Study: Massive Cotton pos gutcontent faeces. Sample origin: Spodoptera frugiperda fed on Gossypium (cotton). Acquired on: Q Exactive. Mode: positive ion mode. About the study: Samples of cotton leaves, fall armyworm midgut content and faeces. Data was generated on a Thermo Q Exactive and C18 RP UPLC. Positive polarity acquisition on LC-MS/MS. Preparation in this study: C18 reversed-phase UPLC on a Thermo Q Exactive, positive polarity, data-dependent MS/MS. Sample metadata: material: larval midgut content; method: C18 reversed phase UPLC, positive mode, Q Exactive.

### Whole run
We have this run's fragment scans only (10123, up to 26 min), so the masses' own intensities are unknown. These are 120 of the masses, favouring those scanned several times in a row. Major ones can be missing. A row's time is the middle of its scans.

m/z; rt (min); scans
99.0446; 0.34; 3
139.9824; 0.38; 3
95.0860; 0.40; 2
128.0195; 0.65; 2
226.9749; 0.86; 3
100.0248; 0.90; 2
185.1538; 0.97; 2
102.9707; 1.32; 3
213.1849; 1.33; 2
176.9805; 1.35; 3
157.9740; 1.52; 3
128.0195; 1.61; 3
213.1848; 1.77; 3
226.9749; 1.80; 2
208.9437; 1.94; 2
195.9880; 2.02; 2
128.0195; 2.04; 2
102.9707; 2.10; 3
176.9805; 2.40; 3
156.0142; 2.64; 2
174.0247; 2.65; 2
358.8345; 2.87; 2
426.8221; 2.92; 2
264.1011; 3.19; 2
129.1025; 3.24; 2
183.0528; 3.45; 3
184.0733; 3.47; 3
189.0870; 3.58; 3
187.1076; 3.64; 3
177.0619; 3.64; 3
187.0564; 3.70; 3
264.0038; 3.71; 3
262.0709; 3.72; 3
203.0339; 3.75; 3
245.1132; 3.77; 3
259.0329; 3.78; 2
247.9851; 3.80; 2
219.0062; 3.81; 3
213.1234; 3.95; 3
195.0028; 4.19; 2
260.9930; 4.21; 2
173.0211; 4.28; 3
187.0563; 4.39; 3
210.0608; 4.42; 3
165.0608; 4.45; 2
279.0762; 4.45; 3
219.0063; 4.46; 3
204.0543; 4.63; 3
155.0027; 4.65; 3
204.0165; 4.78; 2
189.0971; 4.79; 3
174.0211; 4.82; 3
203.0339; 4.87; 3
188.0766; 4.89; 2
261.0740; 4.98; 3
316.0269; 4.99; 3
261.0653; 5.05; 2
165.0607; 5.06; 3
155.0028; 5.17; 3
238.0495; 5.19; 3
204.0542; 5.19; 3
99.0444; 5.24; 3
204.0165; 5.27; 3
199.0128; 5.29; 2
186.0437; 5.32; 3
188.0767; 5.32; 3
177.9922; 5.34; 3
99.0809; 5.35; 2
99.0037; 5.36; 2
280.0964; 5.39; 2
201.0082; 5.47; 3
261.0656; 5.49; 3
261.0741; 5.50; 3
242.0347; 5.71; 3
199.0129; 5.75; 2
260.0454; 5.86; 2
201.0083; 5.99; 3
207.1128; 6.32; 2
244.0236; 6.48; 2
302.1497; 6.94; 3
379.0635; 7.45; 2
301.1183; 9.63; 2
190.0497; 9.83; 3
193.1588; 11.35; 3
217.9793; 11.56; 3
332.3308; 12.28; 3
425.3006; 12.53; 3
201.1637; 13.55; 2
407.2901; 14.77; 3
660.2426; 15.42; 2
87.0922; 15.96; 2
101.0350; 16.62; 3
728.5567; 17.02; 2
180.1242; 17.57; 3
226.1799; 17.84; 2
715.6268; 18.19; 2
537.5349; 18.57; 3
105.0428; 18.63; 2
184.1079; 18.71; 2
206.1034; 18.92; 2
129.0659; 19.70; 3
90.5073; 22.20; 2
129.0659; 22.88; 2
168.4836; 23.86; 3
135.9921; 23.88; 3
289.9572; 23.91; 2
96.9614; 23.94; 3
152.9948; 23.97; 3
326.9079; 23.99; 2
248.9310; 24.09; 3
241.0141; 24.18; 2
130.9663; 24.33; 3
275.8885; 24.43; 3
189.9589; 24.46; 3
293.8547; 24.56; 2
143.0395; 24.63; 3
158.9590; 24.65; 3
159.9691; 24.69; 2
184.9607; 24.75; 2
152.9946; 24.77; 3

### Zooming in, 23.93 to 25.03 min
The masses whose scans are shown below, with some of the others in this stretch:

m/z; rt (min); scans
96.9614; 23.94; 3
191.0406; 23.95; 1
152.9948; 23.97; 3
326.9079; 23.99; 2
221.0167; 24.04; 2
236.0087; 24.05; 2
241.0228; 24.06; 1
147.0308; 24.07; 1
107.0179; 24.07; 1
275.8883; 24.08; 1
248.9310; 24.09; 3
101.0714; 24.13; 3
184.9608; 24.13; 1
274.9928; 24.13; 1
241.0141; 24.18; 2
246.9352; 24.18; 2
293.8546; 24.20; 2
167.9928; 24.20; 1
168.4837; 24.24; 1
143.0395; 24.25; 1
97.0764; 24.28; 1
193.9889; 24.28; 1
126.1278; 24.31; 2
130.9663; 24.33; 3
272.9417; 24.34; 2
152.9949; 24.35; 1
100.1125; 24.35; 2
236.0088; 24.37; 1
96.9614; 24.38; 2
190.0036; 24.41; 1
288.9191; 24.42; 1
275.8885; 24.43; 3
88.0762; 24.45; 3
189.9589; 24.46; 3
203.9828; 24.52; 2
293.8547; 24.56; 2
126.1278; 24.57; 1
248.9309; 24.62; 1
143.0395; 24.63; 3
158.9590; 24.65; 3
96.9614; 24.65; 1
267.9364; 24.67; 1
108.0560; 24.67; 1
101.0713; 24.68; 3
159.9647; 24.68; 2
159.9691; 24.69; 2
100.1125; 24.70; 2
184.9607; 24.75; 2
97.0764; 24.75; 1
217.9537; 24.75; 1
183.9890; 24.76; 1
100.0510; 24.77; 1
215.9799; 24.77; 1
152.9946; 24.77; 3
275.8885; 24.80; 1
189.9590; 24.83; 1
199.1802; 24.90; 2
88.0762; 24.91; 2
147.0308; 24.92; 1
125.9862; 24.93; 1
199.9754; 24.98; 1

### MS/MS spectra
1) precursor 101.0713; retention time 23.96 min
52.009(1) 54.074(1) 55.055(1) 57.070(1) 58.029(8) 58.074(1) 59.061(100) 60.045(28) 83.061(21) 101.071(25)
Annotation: The ion is C4H9N2O+.
Peak assignments:
  m/z 58.029 C2H4NO+ loss of C2H5N
  m/z 59.061 C2H7N2+ loss of C2H2O
  m/z 60.045 C2H6NO+ loss of C2H3N
  m/z 83.061 C4H7N2+ loss of H2O
  m/z 101.071 C4H9N2O+ precursor

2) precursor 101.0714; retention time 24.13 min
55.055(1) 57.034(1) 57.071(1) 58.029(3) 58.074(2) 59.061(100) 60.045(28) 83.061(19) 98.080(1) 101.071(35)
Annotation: The ion is C4H9N2O+.
Peak assignments:
  m/z 59.061 C2H7N2+ loss of C2H2O
  m/z 60.045 C2H6NO+ loss of C2H3N
  m/z 83.061 C4H7N2+ loss of H2O
  m/z 101.071 C4H9N2O+ precursor

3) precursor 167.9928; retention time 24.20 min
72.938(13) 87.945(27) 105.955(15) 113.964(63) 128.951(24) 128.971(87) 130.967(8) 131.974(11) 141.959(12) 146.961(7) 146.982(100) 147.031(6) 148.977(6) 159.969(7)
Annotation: Reads as inorganic or metal-containing ion.

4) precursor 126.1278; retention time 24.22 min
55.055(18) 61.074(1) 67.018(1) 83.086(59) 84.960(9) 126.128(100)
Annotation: The ion is C8H16N+. Class: Organonitrogen compounds.
Peak assignments:
  m/z 55.055 C4H7+ loss of C4H9N
  m/z 83.086 C6H11+ loss of C2H5N
  m/z 126.128 C8H16N+ precursor

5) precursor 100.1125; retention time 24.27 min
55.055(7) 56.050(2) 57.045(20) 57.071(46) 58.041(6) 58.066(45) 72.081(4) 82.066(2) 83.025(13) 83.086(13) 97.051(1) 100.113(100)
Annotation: Likely formula C6H13N ([M+H]+, ion C6H14N+).
Peak assignments:
  m/z 55.055 C4H7+ loss of C2H7N
  m/z 57.071 C4H9+ loss of C2H5N
  m/z 58.066 C3H8N+ loss of C3H6
  m/z 72.081 C4H10N+ loss of C2H4
  m/z 83.086 C6H11+ loss of NH3
  m/z 100.113 C6H14N+ precursor

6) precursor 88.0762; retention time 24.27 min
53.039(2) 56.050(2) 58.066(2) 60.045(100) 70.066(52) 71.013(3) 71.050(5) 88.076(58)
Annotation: Likely formula C4H9NO ([M+H]+, ion C4H10NO+).
Peak assignments:
  m/z 60.045 C2H6NO+ loss of C2H4
  m/z 70.066 C4H8N+ loss of H2O
  m/z 71.050 C4H7O+ loss of NH3
  m/z 88.076 C4H10NO+ precursor
Ranked candidates for C4H9NO [M+H]+:
  N-ethylacetamide, CCNC(C)=O, p=26%
  3-methylazetidin-2-ol, CC1CNC1O, p=6%
  1-methylazetidin-2-ol, CN1CCC1O, p=6%
  2-methylazetidin-2-ol, CC1(O)CCN1, p=4%
  none of these, p=58%

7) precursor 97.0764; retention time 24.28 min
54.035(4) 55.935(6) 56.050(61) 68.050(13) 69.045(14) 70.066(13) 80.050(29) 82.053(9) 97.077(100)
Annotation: The ion is C5H9N2+.
Peak assignments:
  m/z 54.035 C3H4N+ loss of C2H5N
  m/z 56.050 C3H6N+ loss of C2H3N
  m/z 68.050 C4H6N+ loss of CH3N
  m/z 69.045 C3H5N2+ loss of C2H4
  m/z 70.066 C4H8N+ loss of HCN
  m/z 80.050 C5H6N+ loss of NH3
  m/z 97.077 C5H9N2+ precursor

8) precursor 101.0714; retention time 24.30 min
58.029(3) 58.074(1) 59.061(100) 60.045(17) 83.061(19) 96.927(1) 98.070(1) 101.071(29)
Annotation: The ion is C4H9N2O+.
Peak assignments:
  m/z 59.061 C2H7N2+ loss of C2H2O
  m/z 60.045 C2H6NO+ loss of C2H3N
  m/z 83.061 C4H7N2+ loss of H2O
  m/z 101.071 C4H9N2O+ precursor

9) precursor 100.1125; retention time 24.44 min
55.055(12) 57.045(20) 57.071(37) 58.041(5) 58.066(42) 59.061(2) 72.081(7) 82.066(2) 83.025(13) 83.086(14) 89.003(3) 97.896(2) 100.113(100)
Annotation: Likely formula C6H13N ([M+H]+, ion C6H14N+).
Peak assignments:
  m/z 55.055 C4H7+ loss of C2H7N
  m/z 57.071 C4H9+ loss of C2H5N
  m/z 58.066 C3H8N+ loss of C3H6
  m/z 72.081 C4H10N+ loss of C2H4
  m/z 83.086 C6H11+ loss of NH3
  m/z 100.113 C6H14N+ precursor

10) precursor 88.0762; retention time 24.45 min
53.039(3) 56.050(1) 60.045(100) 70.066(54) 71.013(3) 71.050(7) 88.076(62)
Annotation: Likely formula C4H9NO ([M+H]+, ion C4H10NO+).
Peak assignments:
  m/z 60.045 C2H6NO+ loss of C2H4
  m/z 70.066 C4H8N+ loss of H2O
  m/z 71.050 C4H7O+ loss of NH3
  m/z 88.076 C4H10NO+ precursor
Ranked candidates for C4H9NO [M+H]+:
  N-ethylacetamide, CCNC(C)=O, p=26%
  3-methylazetidin-2-ol, CC1CNC1O, p=6%
  1-methylazetidin-2-ol, CN1CCC1O, p=6%
  2-methylazetidin-2-ol, CC1(O)CCN1, p=4%
  none of these, p=58%

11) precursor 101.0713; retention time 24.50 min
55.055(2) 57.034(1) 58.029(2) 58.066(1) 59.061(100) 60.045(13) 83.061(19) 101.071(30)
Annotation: The ion is C4H9N2O+.
Peak assignments:
  m/z 59.061 C2H7N2+ loss of C2H2O
  m/z 60.045 C2H6NO+ loss of C2H3N
  m/z 83.061 C4H7N2+ loss of H2O
  m/z 101.071 C4H9N2O+ precursor

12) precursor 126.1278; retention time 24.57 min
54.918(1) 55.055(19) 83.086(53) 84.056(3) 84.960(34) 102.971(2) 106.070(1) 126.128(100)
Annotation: The ion is C8H16N+. Class: Organonitrogen compounds.
Peak assignments:
  m/z 55.055 C4H7+ loss of C4H9N
  m/z 83.086 C6H11+ loss of C2H5N
  m/z 126.128 C8H16N+ precursor

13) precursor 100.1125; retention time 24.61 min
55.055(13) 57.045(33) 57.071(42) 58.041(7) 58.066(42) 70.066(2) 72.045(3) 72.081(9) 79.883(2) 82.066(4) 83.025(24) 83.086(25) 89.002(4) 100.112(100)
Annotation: Likely formula C6H13N ([M+H]+, ion C6H14N+).
Peak assignments:
  m/z 55.055 C4H7+ loss of C2H7N
  m/z 57.071 C4H9+ loss of C2H5N
  m/z 58.066 C3H8N+ loss of C3H6
  m/z 70.066 C4H8N+ loss of C2H6
  m/z 72.081 C4H10N+ loss of C2H4
  m/z 83.086 C6H11+ loss of NH3
  m/z 100.112 C6H14N+ precursor

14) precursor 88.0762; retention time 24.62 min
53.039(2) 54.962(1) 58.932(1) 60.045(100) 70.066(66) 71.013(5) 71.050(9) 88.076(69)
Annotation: Likely formula C4H9NO ([M+H]+, ion C4H10NO+).
Peak assignments:
  m/z 60.045 C2H6NO+ loss of C2H4
  m/z 70.066 C4H8N+ loss of H2O
  m/z 71.050 C4H7O+ loss of NH3
  m/z 88.076 C4H10NO+ precursor
Ranked candidates for C4H9NO [M+H]+:
  N-ethylacetamide, CCNC(C)=O, p=26%
  3-methylazetidin-2-ol, CC1CNC1O, p=6%
  1-methylazetidin-2-ol, CN1CCC1O, p=6%
  2-methylazetidin-2-ol, CC1(O)CCN1, p=4%
  none of these, p=58%

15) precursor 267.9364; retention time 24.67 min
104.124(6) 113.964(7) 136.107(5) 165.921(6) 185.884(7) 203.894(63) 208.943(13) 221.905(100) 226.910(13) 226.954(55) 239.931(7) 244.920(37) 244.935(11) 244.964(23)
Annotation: Reads as inorganic or metal-containing ion.

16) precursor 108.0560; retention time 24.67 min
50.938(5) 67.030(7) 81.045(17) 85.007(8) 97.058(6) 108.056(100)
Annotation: Best ion formula, uncertain: C5H6N3+.
Peak assignments:
  m/z 67.030 C3H3N2+ loss of C2H3N
  m/z 81.045 C4H5N2+ loss of HCN
  m/z 108.056 C5H6N3+ precursor

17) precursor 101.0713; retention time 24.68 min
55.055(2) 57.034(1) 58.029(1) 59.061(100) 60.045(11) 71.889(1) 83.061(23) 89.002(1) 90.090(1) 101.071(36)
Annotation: The ion is C4H9N2O+.
Peak assignments:
  m/z 59.061 C2H7N2+ loss of C2H2O
  m/z 60.045 C2H6NO+ loss of C2H3N
  m/z 83.061 C4H7N2+ loss of H2O
  m/z 101.071 C4H9N2O+ precursor

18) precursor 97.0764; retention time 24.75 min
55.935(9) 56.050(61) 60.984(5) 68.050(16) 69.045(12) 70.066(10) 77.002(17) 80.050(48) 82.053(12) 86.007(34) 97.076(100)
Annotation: The ion is C5H9N2+.
Peak assignments:
  m/z 56.050 C3H6N+ loss of C2H3N
  m/z 68.050 C4H6N+ loss of CH3N
  m/z 69.045 C3H5N2+ loss of C2H4
  m/z 70.066 C4H8N+ loss of HCN
  m/z 80.050 C5H6N+ loss of NH3
  m/z 97.076 C5H9N2+ precursor

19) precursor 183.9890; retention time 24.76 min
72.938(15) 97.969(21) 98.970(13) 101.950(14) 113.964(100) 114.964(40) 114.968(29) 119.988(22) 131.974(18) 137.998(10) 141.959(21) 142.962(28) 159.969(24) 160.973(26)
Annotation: Reads as inorganic or metal-containing ion.

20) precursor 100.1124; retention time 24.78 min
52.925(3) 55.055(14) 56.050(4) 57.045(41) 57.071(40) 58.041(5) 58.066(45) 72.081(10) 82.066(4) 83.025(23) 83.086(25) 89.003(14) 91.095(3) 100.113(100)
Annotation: Likely formula C6H13N ([M+H]+, ion C6H14N+).
Peak assignments:
  m/z 55.055 C4H7+ loss of C2H7N
  m/z 56.050 C3H6N+ loss of C3H8
  m/z 57.071 C4H9+ loss of C2H5N
  m/z 58.066 C3H8N+ loss of C3H6
  m/z 72.081 C4H10N+ loss of C2H4
  m/z 83.086 C6H11+ loss of NH3
  m/z 100.113 C6H14N+ precursor

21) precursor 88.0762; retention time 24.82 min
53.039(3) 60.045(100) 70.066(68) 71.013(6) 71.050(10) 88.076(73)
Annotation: Likely formula C4H9NO ([M+H]+, ion C4H10NO+).
Peak assignments:
  m/z 60.045 C2H6NO+ loss of C2H4
  m/z 70.066 C4H8N+ loss of H2O
  m/z 71.050 C4H7O+ loss of NH3
  m/z 88.076 C4H10NO+ precursor
Ranked candidates for C4H9NO [M+H]+:
  N-ethylacetamide, CCNC(C)=O, p=26%
  3-methylazetidin-2-ol, CC1CNC1O, p=6%
  1-methylazetidin-2-ol, CN1CCC1O, p=6%
  2-methylazetidin-2-ol, CC1(O)CCN1, p=4%
  none of these, p=58%

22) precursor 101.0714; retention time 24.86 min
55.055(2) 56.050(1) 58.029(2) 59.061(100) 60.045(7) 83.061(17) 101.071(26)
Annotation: The ion is C4H9N2O+.
Peak assignments:
  m/z 59.061 C2H7N2+ loss of C2H2O
  m/z 60.045 C2H6NO+ loss of C2H3N
  m/z 83.061 C4H7N2+ loss of H2O
  m/z 101.071 C4H9N2O+ precursor

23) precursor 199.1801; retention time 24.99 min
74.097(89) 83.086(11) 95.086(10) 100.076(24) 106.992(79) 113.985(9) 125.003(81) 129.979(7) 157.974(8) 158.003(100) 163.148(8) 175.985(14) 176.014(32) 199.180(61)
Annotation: Likely formula C11H22N2O ([M+H]+, ion C11H23N2O+). Some main peaks are unassigned, so the spectrum may be mixed.

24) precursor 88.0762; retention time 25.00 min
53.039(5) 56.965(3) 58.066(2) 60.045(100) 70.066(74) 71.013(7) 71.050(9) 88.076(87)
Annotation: Likely formula C4H9NO ([M+H]+, ion C4H10NO+).
Peak assignments:
  m/z 53.039 C4H5+ loss of H2O + NH3
  m/z 60.045 C2H6NO+ loss of C2H4
  m/z 70.066 C4H8N+ loss of H2O
  m/z 71.050 C4H7O+ loss of NH3
  m/z 88.076 C4H10NO+ precursor
Ranked candidates for C4H9NO [M+H]+:
  N-ethylacetamide, CCNC(C)=O, p=26%
  3-methylazetidin-2-ol, CC1CNC1O, p=6%
  1-methylazetidin-2-ol, CN1CCC1O, p=6%
  2-methylazetidin-2-ol, CC1(O)CCN1, p=4%
  none of these, p=58%

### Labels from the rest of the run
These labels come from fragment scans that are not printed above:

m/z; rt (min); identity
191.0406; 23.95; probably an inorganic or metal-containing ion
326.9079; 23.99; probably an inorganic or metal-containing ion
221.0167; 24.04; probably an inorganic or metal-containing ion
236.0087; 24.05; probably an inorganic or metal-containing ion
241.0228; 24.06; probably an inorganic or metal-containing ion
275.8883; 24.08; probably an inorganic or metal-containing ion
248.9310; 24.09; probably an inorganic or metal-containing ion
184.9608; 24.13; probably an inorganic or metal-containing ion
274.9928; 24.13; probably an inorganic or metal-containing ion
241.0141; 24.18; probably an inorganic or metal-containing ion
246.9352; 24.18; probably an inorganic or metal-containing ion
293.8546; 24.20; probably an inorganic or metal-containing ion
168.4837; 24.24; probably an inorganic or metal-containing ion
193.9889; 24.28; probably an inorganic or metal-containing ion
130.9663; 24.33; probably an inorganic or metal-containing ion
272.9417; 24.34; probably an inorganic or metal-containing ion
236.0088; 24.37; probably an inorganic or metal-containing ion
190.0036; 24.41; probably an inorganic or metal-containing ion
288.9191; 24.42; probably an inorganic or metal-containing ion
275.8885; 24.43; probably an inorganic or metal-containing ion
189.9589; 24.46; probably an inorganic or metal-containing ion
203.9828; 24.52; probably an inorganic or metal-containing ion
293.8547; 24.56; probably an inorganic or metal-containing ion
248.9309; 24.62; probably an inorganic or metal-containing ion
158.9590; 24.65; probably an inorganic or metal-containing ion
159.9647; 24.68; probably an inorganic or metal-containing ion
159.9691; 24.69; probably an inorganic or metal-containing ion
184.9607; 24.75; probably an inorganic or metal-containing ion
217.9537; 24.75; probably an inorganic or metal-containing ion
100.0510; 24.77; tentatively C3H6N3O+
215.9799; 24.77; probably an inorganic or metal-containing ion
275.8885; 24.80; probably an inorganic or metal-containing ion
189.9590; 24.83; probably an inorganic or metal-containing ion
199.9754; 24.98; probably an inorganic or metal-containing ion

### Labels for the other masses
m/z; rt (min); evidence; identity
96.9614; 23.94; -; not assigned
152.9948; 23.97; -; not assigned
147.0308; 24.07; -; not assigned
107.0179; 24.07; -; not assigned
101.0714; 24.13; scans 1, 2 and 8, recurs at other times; C4H9N2O+ (perhaps background, or a peak's tail)
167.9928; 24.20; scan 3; probably an inorganic or metal-containing ion
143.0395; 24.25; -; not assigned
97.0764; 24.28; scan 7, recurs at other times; C5H9N2+ (perhaps background, or a peak's tail)
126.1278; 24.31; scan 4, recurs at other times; C8H16N+ (perhaps background, or a peak's tail)
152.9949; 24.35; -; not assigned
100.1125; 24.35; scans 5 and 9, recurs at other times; probably C6H13N [M+H]+ (perhaps background, or a peak's tail)
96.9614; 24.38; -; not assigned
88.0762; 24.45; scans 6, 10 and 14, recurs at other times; probably C4H9NO [M+H]+ (perhaps background, or a peak's tail)
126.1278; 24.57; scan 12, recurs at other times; C8H16N+ (perhaps background, or a peak's tail)
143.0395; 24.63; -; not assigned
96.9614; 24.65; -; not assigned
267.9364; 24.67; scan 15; probably an inorganic or metal-containing ion
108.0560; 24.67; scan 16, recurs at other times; tentatively C5H6N3+ (perhaps background, or a peak's tail)
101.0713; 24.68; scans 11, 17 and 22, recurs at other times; C4H9N2O+ (perhaps background, or a peak's tail)
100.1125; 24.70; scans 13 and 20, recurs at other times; probably C6H13N [M+H]+ (perhaps background, or a peak's tail)
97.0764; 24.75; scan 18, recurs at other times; C5H9N2+ (perhaps background, or a peak's tail)
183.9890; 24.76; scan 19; probably an inorganic or metal-containing ion
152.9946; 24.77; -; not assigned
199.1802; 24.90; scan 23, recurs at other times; probably C11H22N2O [M+H]+ (the spectrum may be mixed) (perhaps background, or a peak's tail)
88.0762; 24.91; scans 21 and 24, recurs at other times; probably C4H9NO [M+H]+ (perhaps background, or a peak's tail)
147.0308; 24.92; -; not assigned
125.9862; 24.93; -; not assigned